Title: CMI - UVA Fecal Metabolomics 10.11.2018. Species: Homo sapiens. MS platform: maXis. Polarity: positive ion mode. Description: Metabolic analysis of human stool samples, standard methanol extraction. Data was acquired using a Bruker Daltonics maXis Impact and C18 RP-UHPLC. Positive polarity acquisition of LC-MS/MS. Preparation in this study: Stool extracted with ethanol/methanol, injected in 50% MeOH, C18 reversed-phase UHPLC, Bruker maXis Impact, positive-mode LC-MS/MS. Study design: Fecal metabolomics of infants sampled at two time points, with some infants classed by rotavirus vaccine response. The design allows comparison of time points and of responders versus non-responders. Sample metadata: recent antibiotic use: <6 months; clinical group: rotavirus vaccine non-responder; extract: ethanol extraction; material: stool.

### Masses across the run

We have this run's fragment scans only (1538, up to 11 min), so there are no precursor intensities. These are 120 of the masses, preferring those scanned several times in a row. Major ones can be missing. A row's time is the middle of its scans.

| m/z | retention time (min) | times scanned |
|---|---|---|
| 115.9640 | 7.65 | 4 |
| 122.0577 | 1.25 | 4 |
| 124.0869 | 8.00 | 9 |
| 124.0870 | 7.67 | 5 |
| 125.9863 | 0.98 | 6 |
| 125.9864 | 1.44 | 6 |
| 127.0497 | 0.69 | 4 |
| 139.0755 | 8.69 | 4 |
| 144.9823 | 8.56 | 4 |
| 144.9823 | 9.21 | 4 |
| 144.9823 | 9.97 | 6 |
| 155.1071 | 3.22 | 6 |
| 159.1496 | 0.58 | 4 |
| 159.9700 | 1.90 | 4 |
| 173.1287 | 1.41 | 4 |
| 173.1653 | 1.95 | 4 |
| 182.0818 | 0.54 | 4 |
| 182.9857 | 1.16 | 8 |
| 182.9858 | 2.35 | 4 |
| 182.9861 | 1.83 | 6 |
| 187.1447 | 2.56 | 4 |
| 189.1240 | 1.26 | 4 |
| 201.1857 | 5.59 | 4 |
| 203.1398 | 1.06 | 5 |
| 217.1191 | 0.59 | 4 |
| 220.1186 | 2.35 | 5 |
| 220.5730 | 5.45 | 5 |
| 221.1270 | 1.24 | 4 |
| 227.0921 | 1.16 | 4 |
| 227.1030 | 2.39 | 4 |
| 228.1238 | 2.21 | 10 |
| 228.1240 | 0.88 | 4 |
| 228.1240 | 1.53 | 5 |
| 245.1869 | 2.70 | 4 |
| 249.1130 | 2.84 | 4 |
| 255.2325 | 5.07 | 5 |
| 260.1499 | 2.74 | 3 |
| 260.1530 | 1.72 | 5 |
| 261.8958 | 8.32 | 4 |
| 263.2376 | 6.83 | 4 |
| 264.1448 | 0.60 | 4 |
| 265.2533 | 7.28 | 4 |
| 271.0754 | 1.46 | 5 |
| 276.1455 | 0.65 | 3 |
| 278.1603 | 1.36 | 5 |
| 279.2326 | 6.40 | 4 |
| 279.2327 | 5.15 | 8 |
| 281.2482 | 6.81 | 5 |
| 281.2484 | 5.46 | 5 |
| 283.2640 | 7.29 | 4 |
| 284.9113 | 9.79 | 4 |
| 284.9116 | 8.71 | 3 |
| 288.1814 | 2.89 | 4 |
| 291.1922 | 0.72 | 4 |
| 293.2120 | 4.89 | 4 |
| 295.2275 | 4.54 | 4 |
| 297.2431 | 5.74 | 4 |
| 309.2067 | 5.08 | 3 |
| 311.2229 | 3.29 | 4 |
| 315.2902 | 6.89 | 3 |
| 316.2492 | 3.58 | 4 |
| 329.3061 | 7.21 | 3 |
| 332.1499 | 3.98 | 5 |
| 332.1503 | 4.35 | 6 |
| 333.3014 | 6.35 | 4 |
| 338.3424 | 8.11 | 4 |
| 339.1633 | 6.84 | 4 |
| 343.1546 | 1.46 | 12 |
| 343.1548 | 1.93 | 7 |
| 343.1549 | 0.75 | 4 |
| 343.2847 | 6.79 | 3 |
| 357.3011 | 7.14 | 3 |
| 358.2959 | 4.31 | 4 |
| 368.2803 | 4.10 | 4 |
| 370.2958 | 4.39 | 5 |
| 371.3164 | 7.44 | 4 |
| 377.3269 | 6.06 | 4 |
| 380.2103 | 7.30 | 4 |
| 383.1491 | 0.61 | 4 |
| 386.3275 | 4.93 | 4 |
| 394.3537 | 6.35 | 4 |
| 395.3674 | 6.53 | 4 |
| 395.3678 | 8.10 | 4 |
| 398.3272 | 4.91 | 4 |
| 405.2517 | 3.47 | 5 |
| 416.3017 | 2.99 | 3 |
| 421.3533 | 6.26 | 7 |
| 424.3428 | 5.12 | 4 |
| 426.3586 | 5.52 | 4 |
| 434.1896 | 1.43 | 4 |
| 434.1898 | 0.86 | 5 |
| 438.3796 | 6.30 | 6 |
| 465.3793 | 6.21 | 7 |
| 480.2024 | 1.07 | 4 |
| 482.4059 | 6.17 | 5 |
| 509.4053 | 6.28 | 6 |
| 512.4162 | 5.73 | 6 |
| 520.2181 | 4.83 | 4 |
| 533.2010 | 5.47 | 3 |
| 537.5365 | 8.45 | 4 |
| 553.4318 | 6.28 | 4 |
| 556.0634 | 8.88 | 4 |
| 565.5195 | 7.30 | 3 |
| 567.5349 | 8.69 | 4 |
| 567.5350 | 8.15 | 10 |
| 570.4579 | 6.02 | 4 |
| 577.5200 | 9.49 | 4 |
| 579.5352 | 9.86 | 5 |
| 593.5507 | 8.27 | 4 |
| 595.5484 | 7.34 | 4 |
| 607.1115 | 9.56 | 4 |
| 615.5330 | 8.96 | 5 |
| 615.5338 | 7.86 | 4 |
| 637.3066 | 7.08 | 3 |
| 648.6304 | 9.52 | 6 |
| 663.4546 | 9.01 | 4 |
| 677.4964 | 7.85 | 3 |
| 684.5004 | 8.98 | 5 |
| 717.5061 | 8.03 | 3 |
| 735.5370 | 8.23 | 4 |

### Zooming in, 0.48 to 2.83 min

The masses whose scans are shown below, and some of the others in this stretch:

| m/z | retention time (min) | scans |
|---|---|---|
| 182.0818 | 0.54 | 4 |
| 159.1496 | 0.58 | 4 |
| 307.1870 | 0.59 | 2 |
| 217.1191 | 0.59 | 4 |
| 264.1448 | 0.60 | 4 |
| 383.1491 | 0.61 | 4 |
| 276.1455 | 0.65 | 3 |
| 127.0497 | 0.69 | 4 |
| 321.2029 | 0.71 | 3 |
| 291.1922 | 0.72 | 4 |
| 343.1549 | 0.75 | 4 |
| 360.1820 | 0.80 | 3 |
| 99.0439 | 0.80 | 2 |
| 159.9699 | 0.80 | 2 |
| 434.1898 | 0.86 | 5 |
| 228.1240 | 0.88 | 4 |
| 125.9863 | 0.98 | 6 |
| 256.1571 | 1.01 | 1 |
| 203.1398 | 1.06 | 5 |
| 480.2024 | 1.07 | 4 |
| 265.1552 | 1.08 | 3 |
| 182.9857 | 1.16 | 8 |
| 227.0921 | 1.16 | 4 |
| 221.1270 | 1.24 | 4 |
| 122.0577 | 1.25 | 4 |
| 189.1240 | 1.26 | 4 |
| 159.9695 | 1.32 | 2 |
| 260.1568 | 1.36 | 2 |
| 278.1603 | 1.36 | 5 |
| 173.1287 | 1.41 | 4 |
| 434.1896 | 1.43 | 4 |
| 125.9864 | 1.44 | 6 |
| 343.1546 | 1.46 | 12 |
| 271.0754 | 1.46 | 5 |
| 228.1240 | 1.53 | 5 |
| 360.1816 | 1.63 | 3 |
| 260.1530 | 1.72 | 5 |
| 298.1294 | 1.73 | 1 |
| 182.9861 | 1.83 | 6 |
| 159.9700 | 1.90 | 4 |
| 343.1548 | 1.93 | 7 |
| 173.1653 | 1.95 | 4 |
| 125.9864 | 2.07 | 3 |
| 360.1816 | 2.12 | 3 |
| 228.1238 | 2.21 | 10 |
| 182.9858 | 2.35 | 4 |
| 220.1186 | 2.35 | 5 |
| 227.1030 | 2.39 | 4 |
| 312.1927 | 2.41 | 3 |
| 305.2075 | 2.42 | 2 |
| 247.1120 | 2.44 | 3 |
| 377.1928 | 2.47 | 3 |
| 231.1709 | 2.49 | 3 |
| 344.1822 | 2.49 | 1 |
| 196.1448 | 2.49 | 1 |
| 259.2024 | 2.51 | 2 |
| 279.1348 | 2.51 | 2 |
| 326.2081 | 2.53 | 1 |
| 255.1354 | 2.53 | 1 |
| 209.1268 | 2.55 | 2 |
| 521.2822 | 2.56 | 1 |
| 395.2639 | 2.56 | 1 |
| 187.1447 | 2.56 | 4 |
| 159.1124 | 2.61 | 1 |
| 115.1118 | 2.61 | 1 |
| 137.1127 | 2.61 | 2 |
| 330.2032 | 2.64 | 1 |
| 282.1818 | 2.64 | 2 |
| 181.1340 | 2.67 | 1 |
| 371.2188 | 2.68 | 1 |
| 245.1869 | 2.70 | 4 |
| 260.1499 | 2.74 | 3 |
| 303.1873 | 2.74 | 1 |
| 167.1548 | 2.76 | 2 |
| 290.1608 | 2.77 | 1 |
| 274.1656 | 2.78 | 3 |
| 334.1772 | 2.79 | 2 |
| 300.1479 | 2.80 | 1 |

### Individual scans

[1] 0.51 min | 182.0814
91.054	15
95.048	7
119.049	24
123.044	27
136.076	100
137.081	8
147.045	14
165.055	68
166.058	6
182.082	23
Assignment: The ion is C9H12NO3+. Likely class: Carboxylic acids and derivatives.
Assigned peaks: 182.082: precursor; 165.055: C9H9O3+ loss of NH3; 147.045: C9H7O2+ loss of H2O + NH3; 136.076: C8H10NO+ loss of CH2O2; 123.044: C7H7O2+ loss of C2H5NO; 119.049: C8H7O+ loss of CH5NO2; 91.054: C7H7+ loss of C2H5NO3

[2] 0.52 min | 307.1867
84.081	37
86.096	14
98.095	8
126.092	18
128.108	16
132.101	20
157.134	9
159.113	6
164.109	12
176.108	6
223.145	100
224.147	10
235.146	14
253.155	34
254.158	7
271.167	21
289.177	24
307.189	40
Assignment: Likely formula C13H26N2O6 ([M+H]+, ion C13H27N2O6+).
Assigned peaks: 307.189: precursor; 289.177: C13H25N2O5+ loss of H2O; 271.167: C13H23N2O4+ loss of 2 H2O; 253.155: C13H21N2O3+ loss of 3 H2O; 235.146: C13H19N2O2+; 223.145: C12H19N2O2+; 176.108: C11H14NO+; 159.113: C7H15N2O2+ loss of C6H12O4; 157.134: C8H17N2O+ loss of C5H10O5; 128.108: C7H14NO+ loss of C6H13NO5; 126.092: C7H12NO+ loss of C6H15NO5; 86.096: C5H12N+; 84.081: C5H10N+
Structure candidates for C13H26N2O6 [M+H]+, most likely first: 0.18 CC(=O)NCCCCCNCC(=O)C(O)C(O)C(O)CO (in silico); 0.03 CC(=O)NCCCCCNCC1(O)OC(CO)C(O)C1O (in silico); 0.79 other

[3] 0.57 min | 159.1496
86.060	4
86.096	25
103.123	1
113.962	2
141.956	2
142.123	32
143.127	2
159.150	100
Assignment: Best structure, with high confidence: C3:0 Cadaverine, CCC(=O)NCCCCCN (C8H18N2O, [M+H]+). Likely class: Carboxylic acids and derivatives.
Assigned peaks: 159.150: precursor; 142.123: C8H16NO+ loss of NH3; 86.096: C5H12N+ from *CCCCCN; 86.060: C4H8NO+ from *CNC(=O)CC
Structure candidates for C8H18N2O [M+H]+, most likely first: 0.95 C3:0 Cadaverine, CCC(=O)NCCCCCN; 0.05 other

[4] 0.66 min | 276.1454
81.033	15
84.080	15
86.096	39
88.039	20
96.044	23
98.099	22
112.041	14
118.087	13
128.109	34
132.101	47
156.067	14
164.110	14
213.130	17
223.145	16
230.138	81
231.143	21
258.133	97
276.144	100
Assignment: The ion is C12H22NO6+.
Assigned peaks: 276.144: precursor; 258.133: C12H20NO5+ loss of H2O; 230.138: C11H20NO4+ loss of CH2O2; 156.067: C7H10NO3+ loss of C5H12O3; 118.087: C5H12NO2+ loss of C7H10O4; 96.044: C5H6NO+ loss of C7H16O5; 88.039: C3H6NO2+ loss of C9H16O4; 86.096: C5H12N+ loss of C7H10O6; 81.033: C5H5O+ loss of C7H17NO5

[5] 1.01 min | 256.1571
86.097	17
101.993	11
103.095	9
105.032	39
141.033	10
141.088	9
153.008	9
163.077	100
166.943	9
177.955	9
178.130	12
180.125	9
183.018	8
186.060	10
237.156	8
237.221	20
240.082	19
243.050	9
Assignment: By mass alone: 86.097 C5H12N+. Commonly read as 86.097 (leucine or isoleucine immonium), though other structures fit. Formula: undetermined. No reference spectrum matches.

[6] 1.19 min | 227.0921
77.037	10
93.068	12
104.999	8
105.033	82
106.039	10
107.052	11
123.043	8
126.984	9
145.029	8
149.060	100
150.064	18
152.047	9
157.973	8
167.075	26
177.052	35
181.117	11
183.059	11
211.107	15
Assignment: The ion is C11H15O5+.
Assigned peaks: 149.060: C9H9O2+ loss of C2H6O3; 145.029: C9H5O2+; 105.033: C7H5O+ loss of C4H10O4
Structure candidates for C11H14O5 [M+H]+, most likely first: 0.26 Genipin, COC(=O)C1=COC(O)C2C(CO)=CCC12; 0.08 COC(=O)C1=COC(O)C2C1CC1OC12C; 0.03 COC(=O)C1=COC2OCC3(O)CCC1C23 (in silico); 0.63 other

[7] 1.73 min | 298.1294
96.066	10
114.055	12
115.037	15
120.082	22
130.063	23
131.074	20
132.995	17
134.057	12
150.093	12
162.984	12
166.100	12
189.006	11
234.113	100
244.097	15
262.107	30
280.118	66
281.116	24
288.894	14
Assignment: The ion is C14H20NO6+.
Assigned peaks: 280.118: C14H18NO5+ loss of H2O; 244.097: C14H14NO3+ loss of 3 H2O; 234.113: C13H16NO3+ loss of CH2O2 + H2O; 120.082: C8H10N+ loss of C6H10O6; 114.055: C5H8NO2+ loss of C9H12O4
Structure candidates for C14H19NO6 [M+H]+, most likely first: 0.31 COc1ccc(C=NC2C(O)OC(CO)C(O)C2O)cc1; 0.05 CC(=O)NC(C(=O)c1ccccc1)C(O)C(O)C(O)CO; 0.64 other

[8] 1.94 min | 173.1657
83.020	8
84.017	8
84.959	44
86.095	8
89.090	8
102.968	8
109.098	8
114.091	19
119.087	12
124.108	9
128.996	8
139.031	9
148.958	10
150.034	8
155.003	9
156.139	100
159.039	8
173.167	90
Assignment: Likely formula C9H20N2O ([M+H]+, ion C9H21N2O+).
Assigned peaks: 173.167: precursor; 156.139: C9H18NO+ loss of NH3; 114.091: C6H12NO+ loss of C3H9N

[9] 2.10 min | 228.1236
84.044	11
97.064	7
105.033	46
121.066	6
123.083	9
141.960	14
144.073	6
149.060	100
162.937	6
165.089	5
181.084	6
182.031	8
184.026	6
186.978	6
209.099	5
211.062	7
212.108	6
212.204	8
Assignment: The ion is C11H18NO4+.
Assigned peaks: 149.060: C9H9O2+; 121.066: C8H9O+ loss of C3H9NO3; 105.033: C7H5O+; 84.044: C4H6NO+ loss of C7H12O3
Structure candidates for C11H14O4 [M+NH4]+, most likely first: 0.14 2-(2-Hydroxyethoxy)ethyl benzoate, O=C(OCCOCCO)c1ccccc1; 0.86 other

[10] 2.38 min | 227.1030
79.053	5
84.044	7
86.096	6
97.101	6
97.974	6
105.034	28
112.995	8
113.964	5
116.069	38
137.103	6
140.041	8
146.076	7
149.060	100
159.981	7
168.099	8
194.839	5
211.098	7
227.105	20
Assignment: The ion is C10H15N2O4+.
Assigned peaks: 227.105: precursor; 149.060: C9H9O2+ loss of CH6N2O2; 105.034: C7H5O+ loss of C3H10N2O3; 97.101: C7H13+ loss of C3H2N2O4; 86.096: C5H12N+ loss of C5H3NO4; 84.044: C4H6NO+ loss of C6H9NO3; 79.053: C6H7+ loss of C4H8N2O4

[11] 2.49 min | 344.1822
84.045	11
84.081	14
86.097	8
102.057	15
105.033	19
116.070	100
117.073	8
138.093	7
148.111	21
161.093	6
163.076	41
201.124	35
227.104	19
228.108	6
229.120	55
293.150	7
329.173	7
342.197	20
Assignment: Likely formula C15H25N3O6 ([M+H]+, ion C15H26N3O6+). Likely class: Carboxylic acids and derivatives.
Assigned peaks: 227.104: C10H15N2O4+ loss of C5H11NO2; 201.124: C9H17N2O3+ loss of C6H9NO3; 163.076: C10H11O2+ loss of C5H15N3O4; 161.093: C6H13N2O3+ loss of C9H13NO3; 148.111: C10H14N+ loss of C5H12N2O6; 116.070: C5H10NO2+; 86.097: C5H12N+; 84.081: C5H10N+; 84.045: C4H6NO+
Structure candidates for C15H25N3O6 [M+H]+, most likely first: 0.14 Asp-Ile-Pro, CCC(C)C(NC(=O)C(N)CC(=O)O)C(=O)N1CCCC1C(=O)O; 0.13 Asp-Leu-Pro, CC(C)CC(NC(=O)C(N)CC(=O)O)C(=O)N1CCCC1C(=O)O; 0.11 Glu-Val-Pro, CC(C)C(NC(=O)C(N)CCC(=O)O)C(=O)N1CCCC1C(=O)O; 0.07 Val-Glu-Pro, CC(C)C(N)C(=O)NC(CCC(=O)O)C(=O)N1CCCC1C(=O)O; 0.55 other

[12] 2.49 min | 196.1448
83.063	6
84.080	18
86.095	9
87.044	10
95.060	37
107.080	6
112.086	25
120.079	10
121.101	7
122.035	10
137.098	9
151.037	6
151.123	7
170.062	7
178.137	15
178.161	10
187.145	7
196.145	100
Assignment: Best ion formula, uncertain: C10H18N3O+.

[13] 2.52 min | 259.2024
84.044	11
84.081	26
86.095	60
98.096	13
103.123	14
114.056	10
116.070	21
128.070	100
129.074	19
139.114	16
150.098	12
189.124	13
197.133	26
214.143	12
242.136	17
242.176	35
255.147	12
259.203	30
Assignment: Likely formula C13H26N2O3 ([M+H]+, ion C13H27N2O3+).
Assigned peaks: 259.203: precursor; 242.176: C13H24NO3+ loss of NH3; 214.143: C11H20NO3+ loss of C2H7N; 189.124: C8H17N2O3+ loss of C5H10; 128.070: C6H10NO2+ loss of C7H17NO; 116.070: C5H10NO2+ loss of C8H17NO; 114.056: C5H8NO2+ loss of C8H19NO; 103.123: C5H15N2+ loss of C8H12O3; 98.096: C6H12N+ loss of C7H15NO3; 84.081: C5H10N+ loss of C8H17NO3; 84.044: C4H6NO+ loss of C9H21NO2

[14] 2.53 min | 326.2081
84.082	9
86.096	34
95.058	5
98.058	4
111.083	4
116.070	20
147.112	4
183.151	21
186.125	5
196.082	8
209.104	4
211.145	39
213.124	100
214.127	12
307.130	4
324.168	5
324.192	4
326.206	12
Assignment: Likely formula C16H27N3O4 ([M+H]+, ion C16H28N3O4+).
Assigned peaks: 326.206: precursor; 213.124: C10H17N2O3+ loss of C6H11NO; 211.145: C11H19N2O2+ loss of C5H9NO2; 147.112: C6H15N2O2+ loss of C10H13NO2; 116.070: C5H10NO2+; 86.096: C5H12N+; 84.082: C5H10N+
Structure candidates for C16H27N3O4 [M+H]+, most likely first: 0.38 Ile-Pro-Pro, CCC(C)C(N)C(=O)N1CCCC1C(=O)N1CCCC1C(=O)O; 0.34 Leu-Pro-Pro, CC(C)CC(N)C(=O)N1CCCC1C(=O)N1CCCC1C(=O)O; 0.28 other

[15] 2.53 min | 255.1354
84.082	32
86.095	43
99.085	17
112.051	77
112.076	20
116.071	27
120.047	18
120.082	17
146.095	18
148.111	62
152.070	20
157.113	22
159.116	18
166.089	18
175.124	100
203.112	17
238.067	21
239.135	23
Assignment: The ion is C12H19N2O4+. This scan alone may not settle the call.

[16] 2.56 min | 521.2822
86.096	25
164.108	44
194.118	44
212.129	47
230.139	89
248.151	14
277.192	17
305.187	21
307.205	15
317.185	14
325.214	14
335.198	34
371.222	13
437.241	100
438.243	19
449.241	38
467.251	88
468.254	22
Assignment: Likely formula C22H40N4O10 ([M+H]+, ion C22H41N4O10+). Likely class: Carboxylic acids and derivatives.
Assigned peaks: 467.251: C22H35N4O7+ loss of 3 H2O; 449.241: C22H33N4O6+; 371.222: C21H29N3O3+•; 325.214: C17H29N2O4+ loss of C5H12N2O6; 307.205: C20H25N3+•; 277.192: C16H25N2O2+; 230.139: C11H20NO4+; 212.129: C11H18NO3+; 194.118: C11H16NO2+; 164.108: C10H14NO+; 86.096: C5H12N+

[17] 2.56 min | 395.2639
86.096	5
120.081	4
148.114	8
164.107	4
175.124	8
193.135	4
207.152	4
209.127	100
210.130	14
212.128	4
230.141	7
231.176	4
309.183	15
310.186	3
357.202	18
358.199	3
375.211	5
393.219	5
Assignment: Best structure, with high confidence: N-(5-acetamidopentyl)acetamide, CC(=O)NCCCCCNC(C)=O (C9H18N2O2, [2M+Na]+). Likely class: Carboxylic acids and derivatives. Another ion of the same compound would help confirm this.
Assigned peaks: 209.127: C9H18N2NaO2+ loss of C9H18N2O2; 175.124: C11H15N2+; 86.096: C5H12N+

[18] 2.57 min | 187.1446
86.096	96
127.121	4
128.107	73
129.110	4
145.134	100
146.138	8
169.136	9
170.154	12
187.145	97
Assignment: Comes out with scan 17, and the two masses fit one molecule, C9H18N2O2, as [2M+Na]+ there and [M+H]+ here. C9H18N2O2, seen as [M+H]+. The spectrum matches N-(5-acetamidopentyl)acetamide, CC(=O)NCCCCCNC(C)=O (MSI level 2).
Assigned peaks: 187.145: precursor; 145.134: C7H17N2O+ loss of C2H2O; 128.107: C7H14NO+ from *CCCCCNC(C)=O; 86.096: C5H12N+ loss of C4H7NO2

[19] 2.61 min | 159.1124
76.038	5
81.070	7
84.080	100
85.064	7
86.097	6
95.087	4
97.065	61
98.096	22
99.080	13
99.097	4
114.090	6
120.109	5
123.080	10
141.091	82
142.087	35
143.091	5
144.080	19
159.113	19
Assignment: Best ion formula, uncertain: C7H15N2O2+.
Assigned peaks: 159.113: precursor; 142.087: C7H12NO2+ loss of NH3; 99.080: C6H11O+ loss of CH4N2O; 98.096: C6H12N+ loss of CH3NO2; 97.065: C6H9O+ loss of CH6N2O; 86.097: C5H12N+ loss of C2H3NO2; 85.064: C5H9O+ loss of C2H6N2O; 84.080: C5H10N+ loss of C2H5NO2; 81.070: C6H9+ loss of CH6N2O2

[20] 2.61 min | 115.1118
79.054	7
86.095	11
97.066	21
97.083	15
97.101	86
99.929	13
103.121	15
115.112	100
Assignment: Losses from the precursor: H2O to 97.101. By mass alone: 97.101 C7H13+. Formula: undetermined. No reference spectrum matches.

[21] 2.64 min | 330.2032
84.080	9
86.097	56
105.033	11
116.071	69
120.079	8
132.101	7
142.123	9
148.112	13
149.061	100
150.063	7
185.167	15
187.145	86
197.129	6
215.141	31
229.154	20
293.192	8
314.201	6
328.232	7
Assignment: Likely formula C15H27N3O5 ([M+H]+, ion C15H28N3O5+). Likely class: Carboxylic acids and derivatives.
Assigned peaks: 215.141: C13H17N3+•; 197.129: C10H17N2O2+ loss of C5H11NO3; 149.061: C9H9O2+; 148.112: C10H14N+ loss of C5H14N2O5; 142.123: C8H16NO+ loss of C7H12N2O4; 116.071: C5H10NO2+; 105.033: C7H5O+; 86.097: C5H12N+; 84.080: C5H10N+
Structure candidates for C15H27N3O5 [M+H]+, most likely first: 0.14 Ile-Thr-Pro, CCC(C)C(N)C(=O)NC(C(=O)N1CCCC1C(=O)O)C(C)O; 0.13 Thr-Ile-Pro, CCC(C)C(NC(=O)C(N)C(C)O)C(=O)N1CCCC1C(=O)O; 0.11 Thr-Leu-Pro, CC(C)CC(NC(=O)C(N)C(C)O)C(=O)N1CCCC1C(=O)O; 0.09 Leu-Thr-Pro, CC(C)CC(N)C(=O)NC(C(=O)N1CCCC1C(=O)O)C(C)O; 0.53 other

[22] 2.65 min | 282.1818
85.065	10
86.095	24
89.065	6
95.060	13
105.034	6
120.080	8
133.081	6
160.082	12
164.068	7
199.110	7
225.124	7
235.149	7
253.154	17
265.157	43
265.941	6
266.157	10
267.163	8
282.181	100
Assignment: Best ion formula, uncertain: C14H24N3O3+.

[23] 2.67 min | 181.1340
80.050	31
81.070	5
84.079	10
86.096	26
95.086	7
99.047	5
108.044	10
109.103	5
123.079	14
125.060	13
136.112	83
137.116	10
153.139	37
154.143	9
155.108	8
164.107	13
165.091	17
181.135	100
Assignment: The ion is C10H17N2O+.
Assigned peaks: 181.135: precursor; 164.107: C10H14NO+ loss of NH3; 153.139: C9H17N2+ loss of CO; 136.112: C9H14N+ loss of CH3NO; 108.044: C6H6NO+ loss of C4H11N; 95.086: C7H11+ loss of C3H6N2O; 86.096: C5H12N+ loss of C5H5NO; 81.070: C6H9+ loss of C4H8N2O; 80.050: C5H6N+ loss of C5H11NO

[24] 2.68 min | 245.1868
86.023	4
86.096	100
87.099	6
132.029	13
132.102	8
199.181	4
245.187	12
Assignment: The ion is C12H25N2O3+. Likely class: Carboxylic acids and derivatives.
Assigned peaks: 245.187: precursor; 199.181: C11H23N2O+ loss of CH2O2; 132.102: C6H14NO2+ loss of C6H11NO; 86.096: C5H12N+ loss of C7H13NO3; 86.023: C3H4NO2+ loss of C9H21NO

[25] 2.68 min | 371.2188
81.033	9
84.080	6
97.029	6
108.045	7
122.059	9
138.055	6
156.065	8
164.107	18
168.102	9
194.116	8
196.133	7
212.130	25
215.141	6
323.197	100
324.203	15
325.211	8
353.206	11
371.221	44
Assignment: Best ion formula, uncertain: C18H31N2O6+.
Assigned peaks: 371.221: precursor; 353.206: C18H29N2O5+ loss of H2O; 323.197: C17H27N2O4+ loss of CH4O2; 196.133: C11H18NO2+ loss of C7H13NO4; 168.102: C9H14NO2+; 164.107: C10H14NO+; 138.055: C7H8NO2+; 122.059: C7H8NO+; 108.045: C6H6NO+; 97.029: C5H5O2+; 84.080: C5H10N+; 81.033: C5H5O+

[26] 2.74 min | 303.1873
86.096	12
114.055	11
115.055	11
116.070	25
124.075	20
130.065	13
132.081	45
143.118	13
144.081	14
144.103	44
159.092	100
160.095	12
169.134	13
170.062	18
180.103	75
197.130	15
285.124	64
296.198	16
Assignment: By mass alone: 169.134 C9H17N2O+, 159.092 C10H11N2+, 144.103 C7H14NO2+, 144.081 C10H10N+, 143.118 C7H15N2O+, 132.081 C9H10N+, 130.065 C9H8N+, 115.055 C9H7+, 86.096 C5H12N+. Commonly read as 159.092 (tryptophan immonium), though other structures fit. Formula: undetermined. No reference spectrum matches.

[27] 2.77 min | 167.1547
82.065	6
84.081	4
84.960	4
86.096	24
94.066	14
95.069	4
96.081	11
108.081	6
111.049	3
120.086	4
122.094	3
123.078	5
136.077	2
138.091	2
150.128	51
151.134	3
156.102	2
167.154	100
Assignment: The ion is C10H19N2+.
Assigned peaks: 167.154: precursor; 150.128: C10H16N+ loss of NH3; 108.081: C7H10N+ loss of C3H9N; 96.081: C6H10N+ loss of C4H9N; 94.066: C6H8N+ loss of C4H11N; 86.096: C5H12N+ loss of C5H7N; 84.081: C5H10N+ loss of C5H9N; 82.065: C5H8N+ loss of C5H11N

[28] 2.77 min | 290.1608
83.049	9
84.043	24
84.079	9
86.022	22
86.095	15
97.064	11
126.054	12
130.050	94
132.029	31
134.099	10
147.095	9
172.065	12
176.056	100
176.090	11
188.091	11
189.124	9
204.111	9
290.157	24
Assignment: Best ion formula, uncertain: C13H24NO6+. Likely class: Carboxylic acids and derivatives.
Assigned peaks: 290.157: precursor; 176.056: C6H10NO5+ loss of C7H14O; 132.029: C4H6NO4+ loss of C9H18O2; 130.050: C5H8NO3+ loss of C8H16O3; 126.054: C6H8NO2+ loss of C7H16O4; 97.064: C6H9O+ loss of C7H15NO5; 83.049: C5H7O+
Structure candidates for C13H23NO6 [M+H]+, most likely first: 0.06 2-[(3-hydroxy-3-methylheptanoyl)amino]pentanedioic acid, CCCCC(C)(O)CC(=O)NC(CCC(=O)O)C(=O)O; 0.04 2-(3-hydroxyoctanoylamino)pentanedioic acid, CCCCCC(O)CC(=O)NC(CCC(=O)O)C(=O)O (in silico); 0.90 other

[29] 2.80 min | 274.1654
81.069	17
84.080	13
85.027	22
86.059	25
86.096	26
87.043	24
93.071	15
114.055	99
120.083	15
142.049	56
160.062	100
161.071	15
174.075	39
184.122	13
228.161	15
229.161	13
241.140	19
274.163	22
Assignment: Likely formula C13H23NO5 ([M+H]+, ion C13H24NO5+).
Assigned peaks: 274.163: precursor; 228.161: C12H22NO3+ loss of CH2O2; 174.075: C7H12NO4+ loss of C6H12O; 160.062: C6H10NO4+ loss of C7H14O; 114.055: C5H8NO2+ loss of C8H16O3; 86.096: C5H12N+ loss of C8H12O5; 84.080: C5H10N+ loss of C8H14O5

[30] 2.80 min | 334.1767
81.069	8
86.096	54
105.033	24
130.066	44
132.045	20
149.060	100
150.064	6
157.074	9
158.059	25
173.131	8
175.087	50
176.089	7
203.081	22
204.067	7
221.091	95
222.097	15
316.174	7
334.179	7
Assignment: Likely formula C17H23N3O4 ([M+H]+, ion C17H24N3O4+). This scan alone may not settle the call.
Assigned peaks: 334.179: precursor; 203.081: C11H11N2O2+ loss of C6H13NO2; 175.087: C10H11N2O+ loss of C7H13NO3; 149.060: C9H9O2+ loss of C8H15N3O2; 132.045: C8H6NO+; 130.066: C9H8N+; 105.033: C7H5O+; 86.096: C5H12N+

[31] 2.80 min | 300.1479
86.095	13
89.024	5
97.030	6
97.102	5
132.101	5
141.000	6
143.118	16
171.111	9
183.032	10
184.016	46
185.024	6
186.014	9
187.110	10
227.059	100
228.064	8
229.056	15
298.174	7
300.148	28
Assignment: Likely Metoclopramide, CCN(CC)CCNC(=O)c1cc(Cl)c(N)cc1OC (C14H22ClN3O2, [M+H]+). Likely class: Benzene and substituted derivatives.
Assigned peaks: 300.148: precursor; 227.059: C10H12ClN2O2+ from *CCNC(=O)c1cc(Cl)c(N)cc1OC; 187.110: C11H13N3+•; 184.016: C8H7ClNO2+ from *C(=O)c1cc(Cl)c(N)cc1OC; 183.032: C8H8ClN2O+ loss of C6H15NO; 143.118: C7H15N2O+ from *C(=O)NCCN(CC)CC; 97.102: C7H13+
Structure candidates for C14H22ClN3O2 [M+H]+, most likely first: 0.84 Metoclopramide, CCN(CC)CCNC(=O)c1cc(Cl)c(N)cc1OC; 0.16 other

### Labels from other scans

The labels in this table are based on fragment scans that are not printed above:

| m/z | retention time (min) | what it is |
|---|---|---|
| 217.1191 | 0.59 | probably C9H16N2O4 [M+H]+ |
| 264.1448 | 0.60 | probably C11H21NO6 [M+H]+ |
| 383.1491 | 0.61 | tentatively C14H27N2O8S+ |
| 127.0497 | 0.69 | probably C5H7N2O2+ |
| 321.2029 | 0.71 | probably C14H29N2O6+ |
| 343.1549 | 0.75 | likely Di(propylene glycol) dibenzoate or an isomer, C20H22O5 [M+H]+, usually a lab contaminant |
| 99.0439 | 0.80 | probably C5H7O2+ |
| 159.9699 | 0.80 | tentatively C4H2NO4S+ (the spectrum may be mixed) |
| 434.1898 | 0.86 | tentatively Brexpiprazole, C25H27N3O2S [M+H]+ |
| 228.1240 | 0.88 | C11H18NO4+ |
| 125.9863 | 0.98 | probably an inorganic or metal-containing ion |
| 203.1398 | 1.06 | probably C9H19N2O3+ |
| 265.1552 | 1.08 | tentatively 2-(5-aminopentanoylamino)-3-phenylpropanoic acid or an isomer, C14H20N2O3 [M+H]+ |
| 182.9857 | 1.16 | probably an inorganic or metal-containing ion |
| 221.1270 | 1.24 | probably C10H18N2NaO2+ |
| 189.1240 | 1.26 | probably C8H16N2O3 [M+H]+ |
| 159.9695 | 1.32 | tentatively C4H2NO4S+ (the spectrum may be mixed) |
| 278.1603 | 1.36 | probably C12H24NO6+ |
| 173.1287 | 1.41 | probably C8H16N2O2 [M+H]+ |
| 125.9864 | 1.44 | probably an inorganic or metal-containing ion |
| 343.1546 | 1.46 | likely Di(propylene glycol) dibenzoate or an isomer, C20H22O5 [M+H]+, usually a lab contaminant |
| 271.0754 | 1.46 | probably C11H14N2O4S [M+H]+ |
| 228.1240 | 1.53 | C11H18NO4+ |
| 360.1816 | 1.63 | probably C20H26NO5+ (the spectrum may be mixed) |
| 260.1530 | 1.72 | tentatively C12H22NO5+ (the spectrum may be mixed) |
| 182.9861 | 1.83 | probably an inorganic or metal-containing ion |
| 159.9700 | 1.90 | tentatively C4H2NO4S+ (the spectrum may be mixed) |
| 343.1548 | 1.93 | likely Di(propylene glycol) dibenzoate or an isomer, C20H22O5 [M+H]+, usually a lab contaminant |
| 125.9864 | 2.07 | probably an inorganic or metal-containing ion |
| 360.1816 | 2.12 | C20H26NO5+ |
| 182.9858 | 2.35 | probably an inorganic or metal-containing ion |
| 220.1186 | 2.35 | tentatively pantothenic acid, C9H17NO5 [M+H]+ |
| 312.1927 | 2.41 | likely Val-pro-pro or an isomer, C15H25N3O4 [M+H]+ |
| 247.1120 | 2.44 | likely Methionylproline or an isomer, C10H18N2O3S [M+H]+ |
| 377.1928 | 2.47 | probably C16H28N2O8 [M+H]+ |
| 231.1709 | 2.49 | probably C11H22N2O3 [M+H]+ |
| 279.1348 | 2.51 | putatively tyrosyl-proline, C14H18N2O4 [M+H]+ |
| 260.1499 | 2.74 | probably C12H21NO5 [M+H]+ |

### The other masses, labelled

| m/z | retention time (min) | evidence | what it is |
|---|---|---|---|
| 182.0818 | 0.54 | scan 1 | C9H12NO3+ |
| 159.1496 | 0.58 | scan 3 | C3:0 Cadaverine, C8H18N2O [M+H]+ |
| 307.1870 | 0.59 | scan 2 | probably C13H26N2O6 [M+H]+ |
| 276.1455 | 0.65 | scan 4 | C12H22NO6+ |
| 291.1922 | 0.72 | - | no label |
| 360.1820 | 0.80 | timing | probably [M+NH4]+ of the molecule that gives 343.1549 (likely Di(propylene glycol) dibenzoate or an isomer), usually a lab contaminant |
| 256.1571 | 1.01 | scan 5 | no label |
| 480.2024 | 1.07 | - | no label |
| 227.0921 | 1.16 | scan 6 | C11H15O5+ |
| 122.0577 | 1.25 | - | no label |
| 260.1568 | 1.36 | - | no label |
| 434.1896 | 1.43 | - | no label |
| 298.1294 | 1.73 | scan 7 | C14H20NO6+ |
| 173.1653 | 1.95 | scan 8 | probably C9H20N2O [M+H]+ |
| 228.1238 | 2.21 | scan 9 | C11H18NO4+ |
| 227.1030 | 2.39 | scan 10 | C10H15N2O4+ |
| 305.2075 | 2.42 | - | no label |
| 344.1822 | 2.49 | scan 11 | probably C15H25N3O6 [M+H]+ |
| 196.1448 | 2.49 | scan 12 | tentatively C10H18N3O+ |
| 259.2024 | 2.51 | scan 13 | probably C13H26N2O3 [M+H]+ |
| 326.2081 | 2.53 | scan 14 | probably C16H27N3O4 [M+H]+ |
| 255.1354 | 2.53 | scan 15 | probably C12H19N2O4+ |
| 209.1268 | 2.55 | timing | probably [M+Na]+ of the molecule that gives 187.1447 (putatively N-(5-acetamidopentyl)acetamide) |
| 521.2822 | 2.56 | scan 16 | probably C22H40N4O10 [M+H]+ |
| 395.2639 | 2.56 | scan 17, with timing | probably [2M+Na]+ of the molecule that gives 187.1447 (putatively N-(5-acetamidopentyl)acetamide) |
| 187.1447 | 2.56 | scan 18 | putatively N-(5-acetamidopentyl)acetamide, C9H18N2O2 [M+H]+ |
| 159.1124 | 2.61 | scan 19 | tentatively C7H15N2O2+ |
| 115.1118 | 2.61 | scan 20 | no label |
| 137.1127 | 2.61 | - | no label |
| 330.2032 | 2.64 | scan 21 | probably C15H27N3O5 [M+H]+ |
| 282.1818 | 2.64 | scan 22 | tentatively C14H24N3O3+ |
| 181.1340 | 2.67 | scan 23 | C10H17N2O+ |
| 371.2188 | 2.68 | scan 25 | tentatively C18H31N2O6+ |
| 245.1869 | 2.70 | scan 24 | C12H25N2O3+ |
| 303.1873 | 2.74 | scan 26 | no label |
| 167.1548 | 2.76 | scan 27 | C10H19N2+ |
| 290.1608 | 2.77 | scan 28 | tentatively C13H24NO6+ |
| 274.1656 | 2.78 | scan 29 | probably C13H23NO5 [M+H]+ |
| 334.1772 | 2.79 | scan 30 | probably C17H23N3O4 [M+H]+ |
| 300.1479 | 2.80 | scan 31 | likely Metoclopramide, C14H22ClN3O2 [M+H]+ |

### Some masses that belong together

- At 0.75 min, 2 masses probably come from one molecule, likely Di(propylene glycol) dibenzoate or an isomer (C20H22O5), usually a lab contaminant: 343.1549 [M+H]+ and 360.1820 [M+NH4]+.
- At 2.56 min, 3 masses probably come from one molecule, putatively N-(5-acetamidopentyl)acetamide (C9H18N2O2): 187.1447 [M+H]+, 209.1268 [M+Na]+ and 395.2639 [2M+Na]+.